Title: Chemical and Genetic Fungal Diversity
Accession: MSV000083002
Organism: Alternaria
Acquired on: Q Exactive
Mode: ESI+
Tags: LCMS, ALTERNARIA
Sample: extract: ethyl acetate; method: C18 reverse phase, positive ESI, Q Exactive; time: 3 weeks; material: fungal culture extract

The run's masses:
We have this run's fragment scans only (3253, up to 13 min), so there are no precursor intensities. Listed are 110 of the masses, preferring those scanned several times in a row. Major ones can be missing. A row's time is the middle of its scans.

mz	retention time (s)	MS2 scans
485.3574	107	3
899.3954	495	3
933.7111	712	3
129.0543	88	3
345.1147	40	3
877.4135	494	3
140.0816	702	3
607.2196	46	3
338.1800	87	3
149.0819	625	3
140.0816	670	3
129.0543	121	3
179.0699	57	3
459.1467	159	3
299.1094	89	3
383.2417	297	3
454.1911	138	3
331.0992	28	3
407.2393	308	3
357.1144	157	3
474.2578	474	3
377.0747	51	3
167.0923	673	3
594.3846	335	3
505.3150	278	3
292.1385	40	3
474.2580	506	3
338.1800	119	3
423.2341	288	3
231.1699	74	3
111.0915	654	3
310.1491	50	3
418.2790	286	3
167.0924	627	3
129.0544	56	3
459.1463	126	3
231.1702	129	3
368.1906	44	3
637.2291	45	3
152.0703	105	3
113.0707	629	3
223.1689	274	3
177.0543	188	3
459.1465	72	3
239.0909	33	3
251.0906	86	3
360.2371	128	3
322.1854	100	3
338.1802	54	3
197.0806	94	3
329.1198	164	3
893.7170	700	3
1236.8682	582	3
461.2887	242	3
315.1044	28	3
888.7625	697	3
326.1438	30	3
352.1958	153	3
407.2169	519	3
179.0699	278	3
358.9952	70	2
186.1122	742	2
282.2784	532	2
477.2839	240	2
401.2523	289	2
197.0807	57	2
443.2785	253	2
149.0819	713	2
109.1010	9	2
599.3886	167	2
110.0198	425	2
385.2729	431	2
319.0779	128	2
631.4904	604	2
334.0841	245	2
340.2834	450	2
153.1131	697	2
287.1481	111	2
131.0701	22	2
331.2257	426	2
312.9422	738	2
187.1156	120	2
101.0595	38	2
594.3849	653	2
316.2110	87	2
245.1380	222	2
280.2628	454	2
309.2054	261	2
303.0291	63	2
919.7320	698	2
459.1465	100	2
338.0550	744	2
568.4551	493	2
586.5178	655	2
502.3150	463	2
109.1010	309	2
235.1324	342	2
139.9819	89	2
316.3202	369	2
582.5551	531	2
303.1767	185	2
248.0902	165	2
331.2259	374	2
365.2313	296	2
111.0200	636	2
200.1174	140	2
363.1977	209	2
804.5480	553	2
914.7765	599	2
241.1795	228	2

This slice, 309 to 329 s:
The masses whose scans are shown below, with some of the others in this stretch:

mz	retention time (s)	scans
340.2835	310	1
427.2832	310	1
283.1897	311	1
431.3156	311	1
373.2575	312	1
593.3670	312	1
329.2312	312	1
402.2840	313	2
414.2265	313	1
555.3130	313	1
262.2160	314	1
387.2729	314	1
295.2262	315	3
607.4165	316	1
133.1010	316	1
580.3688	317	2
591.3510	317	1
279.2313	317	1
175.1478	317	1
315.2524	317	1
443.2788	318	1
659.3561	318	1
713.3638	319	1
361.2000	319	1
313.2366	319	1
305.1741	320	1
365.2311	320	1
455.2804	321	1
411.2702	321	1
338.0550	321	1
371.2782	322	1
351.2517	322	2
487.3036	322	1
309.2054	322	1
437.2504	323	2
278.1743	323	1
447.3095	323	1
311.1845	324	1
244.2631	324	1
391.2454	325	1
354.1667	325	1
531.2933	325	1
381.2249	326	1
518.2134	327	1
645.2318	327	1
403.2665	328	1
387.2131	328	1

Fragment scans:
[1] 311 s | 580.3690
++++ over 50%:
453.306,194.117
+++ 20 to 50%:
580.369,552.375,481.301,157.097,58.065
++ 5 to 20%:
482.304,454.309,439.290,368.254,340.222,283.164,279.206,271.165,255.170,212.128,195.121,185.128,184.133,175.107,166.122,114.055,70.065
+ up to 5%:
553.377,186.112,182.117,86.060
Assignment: [M+H]+, C29H49N5O7, CC(C)C1NC(=O)C(C(C)CC)NC(=O)C2CCCN2C(=O)C(CC(C)C)OC(=O)CCNC(=O)C(C)N(C)C1=O, 3-L-Valinedestruxin B [level 2] Regioisomers cannot be ruled out by MS2. Compound class: Peptidomimetics.
Fragment ions:
58.065 C3H8N+
70.065 C4H8N+
86.060 C4H8NO+
114.055 C5H8NO2+
157.097 C7H13N2O2+
175.107 C7H15N2O3+
185.128 C9H17N2O2+
194.117 C11H16NO2+
212.128 C11H18NO3+
255.170 C13H23N2O3+
271.165 C13H23N2O4+
279.206 C16H27N2O2+
283.164 C14H23N2O4+
340.222 C17H30N3O4+
368.254 C19H34N3O4+
453.306 C23H41N4O5+
481.301 C24H41N4O6+
552.375 C28H50N5O6+
580.369 precursor

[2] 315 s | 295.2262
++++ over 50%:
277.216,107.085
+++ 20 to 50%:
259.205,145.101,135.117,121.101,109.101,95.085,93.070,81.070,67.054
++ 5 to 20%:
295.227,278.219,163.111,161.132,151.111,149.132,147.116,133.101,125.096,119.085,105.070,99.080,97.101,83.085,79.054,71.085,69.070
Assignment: Composition C18H31O3+; not identified further.
Fragment ions:
67.054 C5H7+
69.070 C5H9+
71.085 C5H11+
79.054 C6H7+
81.070 C6H9+
83.085 C6H11+
93.070 C7H9+
95.085 C7H11+
97.101 C7H13+
99.080 C6H11O+
105.070 C8H9+
107.085 C8H11+
109.101 C8H13+
119.085 C9H11+
125.096 C8H13O+
133.101 C10H13+
135.117 C10H15+
145.101 C11H13+
147.116 C11H15+
149.132 C11H17+
151.111 C10H15O+
161.132 C12H17+
163.111 C11H15O+
259.205 C18H27O+
277.216 C18H29O2+
295.227 precursor

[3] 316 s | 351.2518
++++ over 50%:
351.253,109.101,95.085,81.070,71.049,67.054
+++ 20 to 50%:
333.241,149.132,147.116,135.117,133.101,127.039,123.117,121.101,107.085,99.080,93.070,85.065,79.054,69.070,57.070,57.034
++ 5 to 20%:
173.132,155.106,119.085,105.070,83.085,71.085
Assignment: Composition C21H35O4+; not identified further.
Fragment ions:
57.034 C3H5O+
57.070 C4H9+
67.054 C5H7+
69.070 C5H9+
71.049 C4H7O+
71.085 C5H11+
79.054 C6H7+
81.070 C6H9+
83.085 C6H11+
85.065 C5H9O+
93.070 C7H9+
95.085 C7H11+
99.080 C6H11O+
105.070 C8H9+
107.085 C8H11+
109.101 C8H13+
119.085 C9H11+
123.117 C9H15+
127.039 C6H7O3+
133.101 C10H13+
135.117 C10H15+
147.116 C11H15+
149.132 C11H17+
155.106 C9H15O2+
173.132 C13H17+
333.241 C21H33O3+
351.253 precursor

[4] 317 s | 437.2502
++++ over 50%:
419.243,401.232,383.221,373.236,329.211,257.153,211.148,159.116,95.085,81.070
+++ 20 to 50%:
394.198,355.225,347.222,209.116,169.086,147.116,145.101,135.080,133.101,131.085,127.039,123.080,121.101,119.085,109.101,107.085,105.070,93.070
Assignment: Ion formula probably C22H38NaO7+. This ion alone may not settle the call.
Fragment ions:
81.070 C6H9+
93.070 C7H9+
95.085 C7H11+
105.070 C8H9+
107.085 C8H11+
109.101 C8H13+
119.085 C9H11+
123.080 C8H11O+
127.039 C6H7O3+
131.085 C10H11+
133.101 C10H13+
135.080 C9H11O+
145.101 C11H13+
147.116 C11H15+
159.116 C12H15+
169.086 C9H13O3+
209.116 C12H17O3+
211.148 C16H19+
329.211 C21H29O3+
347.222 C21H31O4+

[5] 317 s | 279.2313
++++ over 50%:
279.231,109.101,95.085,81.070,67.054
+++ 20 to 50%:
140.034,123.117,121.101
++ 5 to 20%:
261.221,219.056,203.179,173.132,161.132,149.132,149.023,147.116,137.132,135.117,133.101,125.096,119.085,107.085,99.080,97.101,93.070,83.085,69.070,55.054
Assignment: Composition C18H31O2+; not identified further.
Fragment ions:
55.054 C4H7+
67.054 C5H7+
69.070 C5H9+
81.070 C6H9+
83.085 C6H11+
93.070 C7H9+
95.085 C7H11+
97.101 C7H13+
99.080 C6H11O+
107.085 C8H11+
109.101 C8H13+
119.085 C9H11+
123.117 C9H15+
125.096 C8H13O+
133.101 C10H13+
135.117 C10H15+
137.132 C10H17+
147.116 C11H15+
149.132 C11H17+
161.132 C12H17+
203.179 C15H23+
261.221 C18H29O+
279.231 precursor

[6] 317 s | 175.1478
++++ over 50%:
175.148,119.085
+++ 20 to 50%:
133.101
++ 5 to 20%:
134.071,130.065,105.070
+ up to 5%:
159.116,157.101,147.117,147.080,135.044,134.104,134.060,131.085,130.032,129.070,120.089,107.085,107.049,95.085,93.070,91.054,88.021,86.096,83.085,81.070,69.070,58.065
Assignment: Composition C13H19+; not identified further.
Fragment ions:
105.070 C8H9+
119.085 C9H11+
133.101 C10H13+
147.117 C11H15+
175.148 precursor
Structure candidates for C13H20O [M+H-H2O]+, most likely first:
0.12 2,5,5-trimethyl-1,3,6,7-tetrahydronaphthalen-2-ol, CC1(O)CC=C2C(=CCCC2(C)C)C1
0.03 CC1=CC2=CC(O)CC(C)(C)C2CC1 (in silico)
0.85 something else

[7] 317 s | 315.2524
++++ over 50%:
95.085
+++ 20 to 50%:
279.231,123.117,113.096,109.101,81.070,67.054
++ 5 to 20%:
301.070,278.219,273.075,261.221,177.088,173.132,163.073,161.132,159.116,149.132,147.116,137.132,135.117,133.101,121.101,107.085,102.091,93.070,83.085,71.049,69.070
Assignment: C18H35O4+; most likely C18H34O4 as [M+H]+. No structure assigned.
Fragment ions:
67.054 C5H7+
69.070 C5H9+
71.049 C4H7O+
81.070 C6H9+
83.085 C6H11+
93.070 C7H9+
95.085 C7H11+
107.085 C8H11+
109.101 C8H13+
113.096 C7H13O+
123.117 C9H15+
133.101 C10H13+
135.117 C10H15+
137.132 C10H17+
147.116 C11H15+
149.132 C11H17+
159.116 C12H15+
161.132 C12H17+
173.132 C13H17+
261.221 C18H29O+
279.231 C18H31O2+

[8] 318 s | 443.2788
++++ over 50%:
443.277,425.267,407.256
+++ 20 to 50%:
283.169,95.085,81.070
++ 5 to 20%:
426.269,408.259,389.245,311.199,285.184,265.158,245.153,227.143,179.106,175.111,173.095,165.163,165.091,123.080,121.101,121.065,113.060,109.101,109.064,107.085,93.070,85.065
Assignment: Composition C27H39O5+; not identified further.
Fragment ions:
81.070 C6H9+
85.065 C5H9O+
93.070 C7H9+
95.085 C7H11+
107.085 C8H11+
109.064 C7H9O+
109.101 C8H13+
113.060 C6H9O2+
121.065 C8H9O+
123.080 C8H11O+
165.091 C10H13O2+
165.163 C12H21+
173.095 C12H13O+
175.111 C12H15O+
179.106 C11H15O2+
227.143 C16H19O+
245.153 C16H21O2+
265.158 C19H21O+
283.169 C19H23O2+
285.184 C19H25O2+
311.199 C21H27O2+
389.245 C27H33O2+
407.256 C27H35O3+
425.267 C27H37O4+
443.277 precursor

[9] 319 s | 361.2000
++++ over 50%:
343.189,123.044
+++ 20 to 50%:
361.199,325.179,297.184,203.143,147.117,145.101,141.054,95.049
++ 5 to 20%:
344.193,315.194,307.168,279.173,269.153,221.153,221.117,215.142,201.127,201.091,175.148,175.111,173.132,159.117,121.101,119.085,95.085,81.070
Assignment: Composition C21H29O5+; not identified further. Likely class: Prenol lipids.
Fragment ions:
81.070 C6H9+
95.049 C6H7O+
95.085 C7H11+
119.085 C9H11+
123.044 C7H7O2+
141.054 C7H9O3+
145.101 C11H13+
147.117 C11H15+
159.117 C12H15+
173.132 C13H17+
175.111 C12H15O+
175.148 C13H19+
201.091 C13H13O2+
201.127 C14H17O+
203.143 C14H19O+
215.142 C15H19O+
221.117 C13H17O3+
221.153 C14H21O2+
269.153 C18H21O2+
279.173 C20H23O+
297.184 C20H25O2+
307.168 C21H23O2+
315.194 C20H27O3+
325.179 C21H25O3+
343.189 C21H27O4+
361.199 precursor

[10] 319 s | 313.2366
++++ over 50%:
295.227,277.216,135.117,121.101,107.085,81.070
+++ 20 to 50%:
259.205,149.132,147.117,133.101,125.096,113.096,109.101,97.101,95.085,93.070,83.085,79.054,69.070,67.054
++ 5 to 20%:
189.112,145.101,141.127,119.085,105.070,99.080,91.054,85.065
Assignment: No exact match. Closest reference: FA 18:2;O3 ([M+H-H2O]+ 311.2217), shifted by +2.0157 (+H2). Ion formula C18H33O4+. Reads as two more hydrogens (a reduced form). Treat the relationship as a lead only.
Fragment ions:
67.054 C5H7+
69.070 C5H9+
79.054 C6H7+
81.070 C6H9+
83.085 C6H11+
85.065 C5H9O+
91.054 C7H7+
93.070 C7H9+
95.085 C7H11+
97.101 C7H13+
99.080 C6H11O+
105.070 C8H9+
107.085 C8H11+
109.101 C8H13+
113.096 C7H13O+
119.085 C9H11+
125.096 C8H13O+
133.101 C10H13+
135.117 C10H15+
145.101 C11H13+
147.117 C11H15+
149.132 C11H17+
259.205 C18H27O+
277.216 C18H29O2+
295.227 C18H31O3+

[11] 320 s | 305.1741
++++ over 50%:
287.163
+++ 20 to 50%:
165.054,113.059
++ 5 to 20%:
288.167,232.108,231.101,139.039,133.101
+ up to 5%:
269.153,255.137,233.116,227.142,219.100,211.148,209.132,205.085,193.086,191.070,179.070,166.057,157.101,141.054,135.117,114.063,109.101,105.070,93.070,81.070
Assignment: Composition C18H25O4+; not identified further.
Fragment ions:
113.059 C6H9O2+
133.101 C10H13+
139.039 C7H7O3+
165.054 C9H9O3+
205.085 C12H13O3+
231.101 C14H15O3+
287.163 C18H23O3+

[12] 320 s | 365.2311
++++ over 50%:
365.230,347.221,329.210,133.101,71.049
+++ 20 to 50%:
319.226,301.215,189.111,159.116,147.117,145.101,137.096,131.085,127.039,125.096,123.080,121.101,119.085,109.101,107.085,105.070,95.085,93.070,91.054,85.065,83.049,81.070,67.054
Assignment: Composition C21H33O5+; not identified further.
Fragment ions:
67.054 C5H7+
71.049 C4H7O+
81.070 C6H9+
83.049 C5H7O+
85.065 C5H9O+
91.054 C7H7+
93.070 C7H9+
95.085 C7H11+
105.070 C8H9+
107.085 C8H11+
109.101 C8H13+
119.085 C9H11+
123.080 C8H11O+
125.096 C8H13O+
127.039 C6H7O3+
131.085 C10H11+
133.101 C10H13+
137.096 C9H13O+
145.101 C11H13+
147.117 C11H15+
159.116 C12H15+
189.111 C9H17O4+
301.215 C20H29O2+
319.226 C20H31O3+
329.210 C21H29O3+
347.221 C21H31O4+
365.230 precursor

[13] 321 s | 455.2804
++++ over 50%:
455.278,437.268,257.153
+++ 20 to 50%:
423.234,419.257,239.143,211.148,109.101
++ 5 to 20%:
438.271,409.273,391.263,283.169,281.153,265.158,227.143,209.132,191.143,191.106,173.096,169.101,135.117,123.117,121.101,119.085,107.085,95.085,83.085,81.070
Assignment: Fragments with one fitting formula: 169.101 C13H13+, 135.117 C10H15+, 123.117 C9H15+, 119.085 C9H11+, 109.101 C8H13+, 107.085 C8H11+, 95.085 C7H11+, 83.085 C6H11+, 81.070 C6H9+.

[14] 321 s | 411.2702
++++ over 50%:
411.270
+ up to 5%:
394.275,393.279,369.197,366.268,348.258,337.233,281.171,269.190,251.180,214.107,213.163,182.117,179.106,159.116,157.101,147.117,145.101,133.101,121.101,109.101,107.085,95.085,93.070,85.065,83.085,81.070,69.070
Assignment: Fragments with one fitting formula: 159.116 C12H15+, 157.101 C12H13+, 147.117 C11H15+, 145.101 C11H13+, 133.101 C10H13+, 109.101 C8H13+, 107.085 C8H11+, 95.085 C7H11+, 93.070 C7H9+, 85.065 C5H9O+, 83.085 C6H11+, 81.070 C6H9+, 69.070 C5H9+.

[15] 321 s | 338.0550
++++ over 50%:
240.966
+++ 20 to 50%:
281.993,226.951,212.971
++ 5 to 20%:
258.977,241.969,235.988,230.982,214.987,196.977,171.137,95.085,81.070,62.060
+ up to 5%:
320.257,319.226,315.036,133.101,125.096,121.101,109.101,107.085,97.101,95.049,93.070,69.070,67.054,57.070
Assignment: Reads as inorganic or metal-containing ion.

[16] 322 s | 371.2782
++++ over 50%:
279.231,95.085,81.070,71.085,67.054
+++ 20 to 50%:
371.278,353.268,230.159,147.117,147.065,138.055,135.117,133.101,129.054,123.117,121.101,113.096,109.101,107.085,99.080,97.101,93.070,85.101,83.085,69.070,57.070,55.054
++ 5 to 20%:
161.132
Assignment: C21H39O5+; most likely C21H38O5 as [M+H]+. No structure assigned.
Fragment ions:
55.054 C4H7+
57.070 C4H9+
67.054 C5H7+
69.070 C5H9+
71.085 C5H11+
81.070 C6H9+
83.085 C6H11+
85.101 C6H13+
93.070 C7H9+
95.085 C7H11+
97.101 C7H13+
99.080 C6H11O+
107.085 C8H11+
109.101 C8H13+
113.096 C7H13O+
123.117 C9H15+
129.054 C6H9O3+
133.101 C10H13+
135.117 C10H15+
147.065 C6H11O4+
147.117 C11H15+
161.132 C12H17+
279.231 C18H31O2+
353.268 C21H37O4+
371.278 precursor

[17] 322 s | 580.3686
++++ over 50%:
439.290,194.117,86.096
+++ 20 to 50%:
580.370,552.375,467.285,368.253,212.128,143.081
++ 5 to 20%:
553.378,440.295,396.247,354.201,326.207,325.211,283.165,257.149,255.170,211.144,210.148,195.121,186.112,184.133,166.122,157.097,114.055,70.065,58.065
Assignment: [M+H]+ of C29H49N5O7. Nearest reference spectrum destruxin B2, C1CCC2C(=O)NC(C(C)C)C(=O)N(C)C(C(C)C)C(=O)N(C)C(C)C(=O)NCCC(=O)OC(CC(C)C)C(=O)N12; the fit is partial, so an isomer is as likely. Belongs to Organic acids and derivatives / Peptidomimetics.
Fragment ions:
58.065 C3H8N+
70.065 C4H8N+
86.096 C5H12N+
114.055 C5H8NO2+
157.097 C7H13N2O2+
186.112 C9H16NO3+
194.117 C11H16NO2+
211.144 C11H19N2O2+
212.128 C11H18NO3+
255.170 C13H23N2O3+
283.165 C14H23N2O4+
368.253 C19H34N3O4+
439.290 C22H39N4O5+
467.285 C23H39N4O6+
580.370 precursor

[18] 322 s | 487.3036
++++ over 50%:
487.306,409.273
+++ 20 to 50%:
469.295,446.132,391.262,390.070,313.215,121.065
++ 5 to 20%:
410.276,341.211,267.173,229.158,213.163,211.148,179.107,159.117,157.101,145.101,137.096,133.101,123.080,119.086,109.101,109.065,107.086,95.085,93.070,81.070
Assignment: C29H43O6+; most likely C29H42O6 as [M+H]+. No structure assigned.
Fragment ions:
81.070 C6H9+
93.070 C7H9+
95.085 C7H11+
107.086 C8H11+
109.065 C7H9O+
109.101 C8H13+
119.086 C9H11+
121.065 C8H9O+
123.080 C8H11O+
133.101 C10H13+
137.096 C9H13O+
145.101 C11H13+
157.101 C12H13+
159.117 C12H15+
179.107 C11H15O2+
211.148 C16H19+
213.163 C16H21+
229.158 C16H21O+
267.173 C19H23O+
313.215 C21H29O2+
341.211 C22H29O3+
391.262 C27H35O2+
409.273 C27H37O3+
469.295 C29H41O5+
487.306 precursor

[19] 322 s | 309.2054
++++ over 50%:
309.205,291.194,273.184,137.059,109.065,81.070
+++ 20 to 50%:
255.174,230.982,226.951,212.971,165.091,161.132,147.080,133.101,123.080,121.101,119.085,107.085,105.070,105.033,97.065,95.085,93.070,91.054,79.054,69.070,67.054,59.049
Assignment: Composition C18H29O4+; not identified further.
Fragment ions:
59.049 C3H7O+
67.054 C5H7+
69.070 C5H9+
79.054 C6H7+
81.070 C6H9+
91.054 C7H7+
93.070 C7H9+
95.085 C7H11+
97.065 C6H9O+
105.033 C7H5O+
105.070 C8H9+
107.085 C8H11+
109.065 C7H9O+
119.085 C9H11+
123.080 C8H11O+
133.101 C10H13+
137.059 C8H9O2+
147.080 C10H11O+
161.132 C12H17+
165.091 C10H13O2+
255.174 C18H23O+
273.184 C18H25O2+
291.194 C18H27O3+
309.205 precursor

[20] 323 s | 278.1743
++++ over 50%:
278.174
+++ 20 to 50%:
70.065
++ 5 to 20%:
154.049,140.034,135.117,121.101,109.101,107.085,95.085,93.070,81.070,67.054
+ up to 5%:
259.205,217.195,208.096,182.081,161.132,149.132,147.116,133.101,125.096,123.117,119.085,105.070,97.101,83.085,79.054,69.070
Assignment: C16H24NO3+; most likely C16H23NO3 as [M+H]+. No structure assigned.
Fragment ions:
67.054 C5H7+
69.070 C5H9+
70.065 C4H8N+
79.054 C6H7+
81.070 C6H9+
83.085 C6H11+
93.070 C7H9+
95.085 C7H11+
97.101 C7H13+
105.070 C8H9+
107.085 C8H11+
109.101 C8H13+
119.085 C9H11+
123.117 C9H15+
125.096 C8H13O+
133.101 C10H13+
135.117 C10H15+
140.034 C6H6NO3+
147.116 C11H15+
149.132 C11H17+
154.049 C7H8NO3+
161.132 C12H17+
182.081 C9H12NO3+
208.096 C11H14NO3+
278.174 precursor
Structure candidates for C16H23NO3 [M+H]+, most likely first:
0.17 Cordypyridone B, C=CC1(C)CC(C)CC(C)C1c1c(O)ccn(O)c1=O
0.08 CC1CC(C)C2c3c(ccn(O)c3=O)OC(C)C2(C)C1
0.04 Asperpyridone A, COn1ccc2c(c1=O)C1C(C)CC(C)CC1C(C)O2
0.04 Hypocrellutin A, CC1CC(C)C2c3c(ccn(O)c3=O)OC(C)(C1)C2C
0.03 Methyl pyridoxatin, C=CC1CC(C)CC(C)C1c1c(O)ccn(OC)c1=O
0.64 something else

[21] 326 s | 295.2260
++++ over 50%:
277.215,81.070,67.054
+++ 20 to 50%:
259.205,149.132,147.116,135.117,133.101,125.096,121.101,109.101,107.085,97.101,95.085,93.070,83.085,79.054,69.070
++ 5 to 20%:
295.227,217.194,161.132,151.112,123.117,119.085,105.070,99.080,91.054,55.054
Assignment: Composition C18H31O3+; not identified further.
Fragment ions:
55.054 C4H7+
67.054 C5H7+
69.070 C5H9+
79.054 C6H7+
81.070 C6H9+
83.085 C6H11+
91.054 C7H7+
93.070 C7H9+
95.085 C7H11+
97.101 C7H13+
99.080 C6H11O+
105.070 C8H9+
107.085 C8H11+
109.101 C8H13+
119.085 C9H11+
123.117 C9H15+
125.096 C8H13O+
133.101 C10H13+
135.117 C10H15+
147.116 C11H15+
149.132 C11H17+
151.112 C10H15O+
161.132 C12H17+
217.194 C16H25+
259.205 C18H27O+
277.215 C18H29O2+
295.227 precursor

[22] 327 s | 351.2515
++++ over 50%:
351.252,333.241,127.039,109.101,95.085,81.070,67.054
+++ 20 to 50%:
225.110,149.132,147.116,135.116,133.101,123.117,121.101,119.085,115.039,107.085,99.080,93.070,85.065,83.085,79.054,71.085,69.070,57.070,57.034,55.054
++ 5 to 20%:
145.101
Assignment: Composition C21H35O4+; not identified further.
Fragment ions:
55.054 C4H7+
57.034 C3H5O+
57.070 C4H9+
67.054 C5H7+
69.070 C5H9+
71.085 C5H11+
79.054 C6H7+
81.070 C6H9+
83.085 C6H11+
85.065 C5H9O+
93.070 C7H9+
95.085 C7H11+
99.080 C6H11O+
107.085 C8H11+
109.101 C8H13+
115.039 C5H7O3+
119.085 C9H11+
123.117 C9H15+
127.039 C6H7O3+
133.101 C10H13+
135.116 C10H15+
145.101 C11H13+
147.116 C11H15+
149.132 C11H17+
333.241 C21H33O3+
351.252 precursor

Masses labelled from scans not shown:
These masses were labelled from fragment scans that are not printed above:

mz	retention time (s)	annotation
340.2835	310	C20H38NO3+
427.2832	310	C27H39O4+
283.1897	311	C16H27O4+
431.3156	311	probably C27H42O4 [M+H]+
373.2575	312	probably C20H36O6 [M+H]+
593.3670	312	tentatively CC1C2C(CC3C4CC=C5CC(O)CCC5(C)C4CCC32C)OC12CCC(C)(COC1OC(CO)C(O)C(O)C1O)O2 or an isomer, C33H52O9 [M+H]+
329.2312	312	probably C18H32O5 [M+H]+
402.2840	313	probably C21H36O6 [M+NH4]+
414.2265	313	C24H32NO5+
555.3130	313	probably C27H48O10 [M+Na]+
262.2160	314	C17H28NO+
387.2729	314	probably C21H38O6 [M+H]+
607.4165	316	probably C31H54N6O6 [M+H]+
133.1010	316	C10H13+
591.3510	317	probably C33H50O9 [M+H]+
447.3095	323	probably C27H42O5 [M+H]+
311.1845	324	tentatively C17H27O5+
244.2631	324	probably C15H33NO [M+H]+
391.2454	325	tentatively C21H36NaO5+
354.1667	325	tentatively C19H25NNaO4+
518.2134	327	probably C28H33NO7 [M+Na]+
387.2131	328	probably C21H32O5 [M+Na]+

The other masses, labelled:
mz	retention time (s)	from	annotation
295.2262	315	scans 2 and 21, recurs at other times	C18H31O3+ (perhaps background, or a peak's tail)
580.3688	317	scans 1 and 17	putatively 3-L-Valinedestruxin B or an isomer, C29H49N5O7 [M+H]+
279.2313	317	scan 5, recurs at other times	C18H31O2+ (perhaps background, or a peak's tail)
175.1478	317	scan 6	C13H19+
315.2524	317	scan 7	probably C18H34O4 [M+H]+
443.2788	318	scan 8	C27H39O5+
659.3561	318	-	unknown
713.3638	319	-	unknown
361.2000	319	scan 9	C21H29O5+
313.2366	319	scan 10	C18H33O4+
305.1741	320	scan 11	C18H25O4+
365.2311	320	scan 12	C21H33O5+
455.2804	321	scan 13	unknown
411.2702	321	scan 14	unknown
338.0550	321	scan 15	probably an inorganic or metal-containing ion
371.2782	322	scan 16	probably C21H38O5 [M+H]+
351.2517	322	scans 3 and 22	C21H35O4+
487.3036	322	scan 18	probably C29H42O6 [M+H]+
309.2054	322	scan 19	C18H29O4+
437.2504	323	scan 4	tentatively C22H38NaO7+
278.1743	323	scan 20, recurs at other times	probably C16H23NO3 [M+H]+ (perhaps background, or a peak's tail)
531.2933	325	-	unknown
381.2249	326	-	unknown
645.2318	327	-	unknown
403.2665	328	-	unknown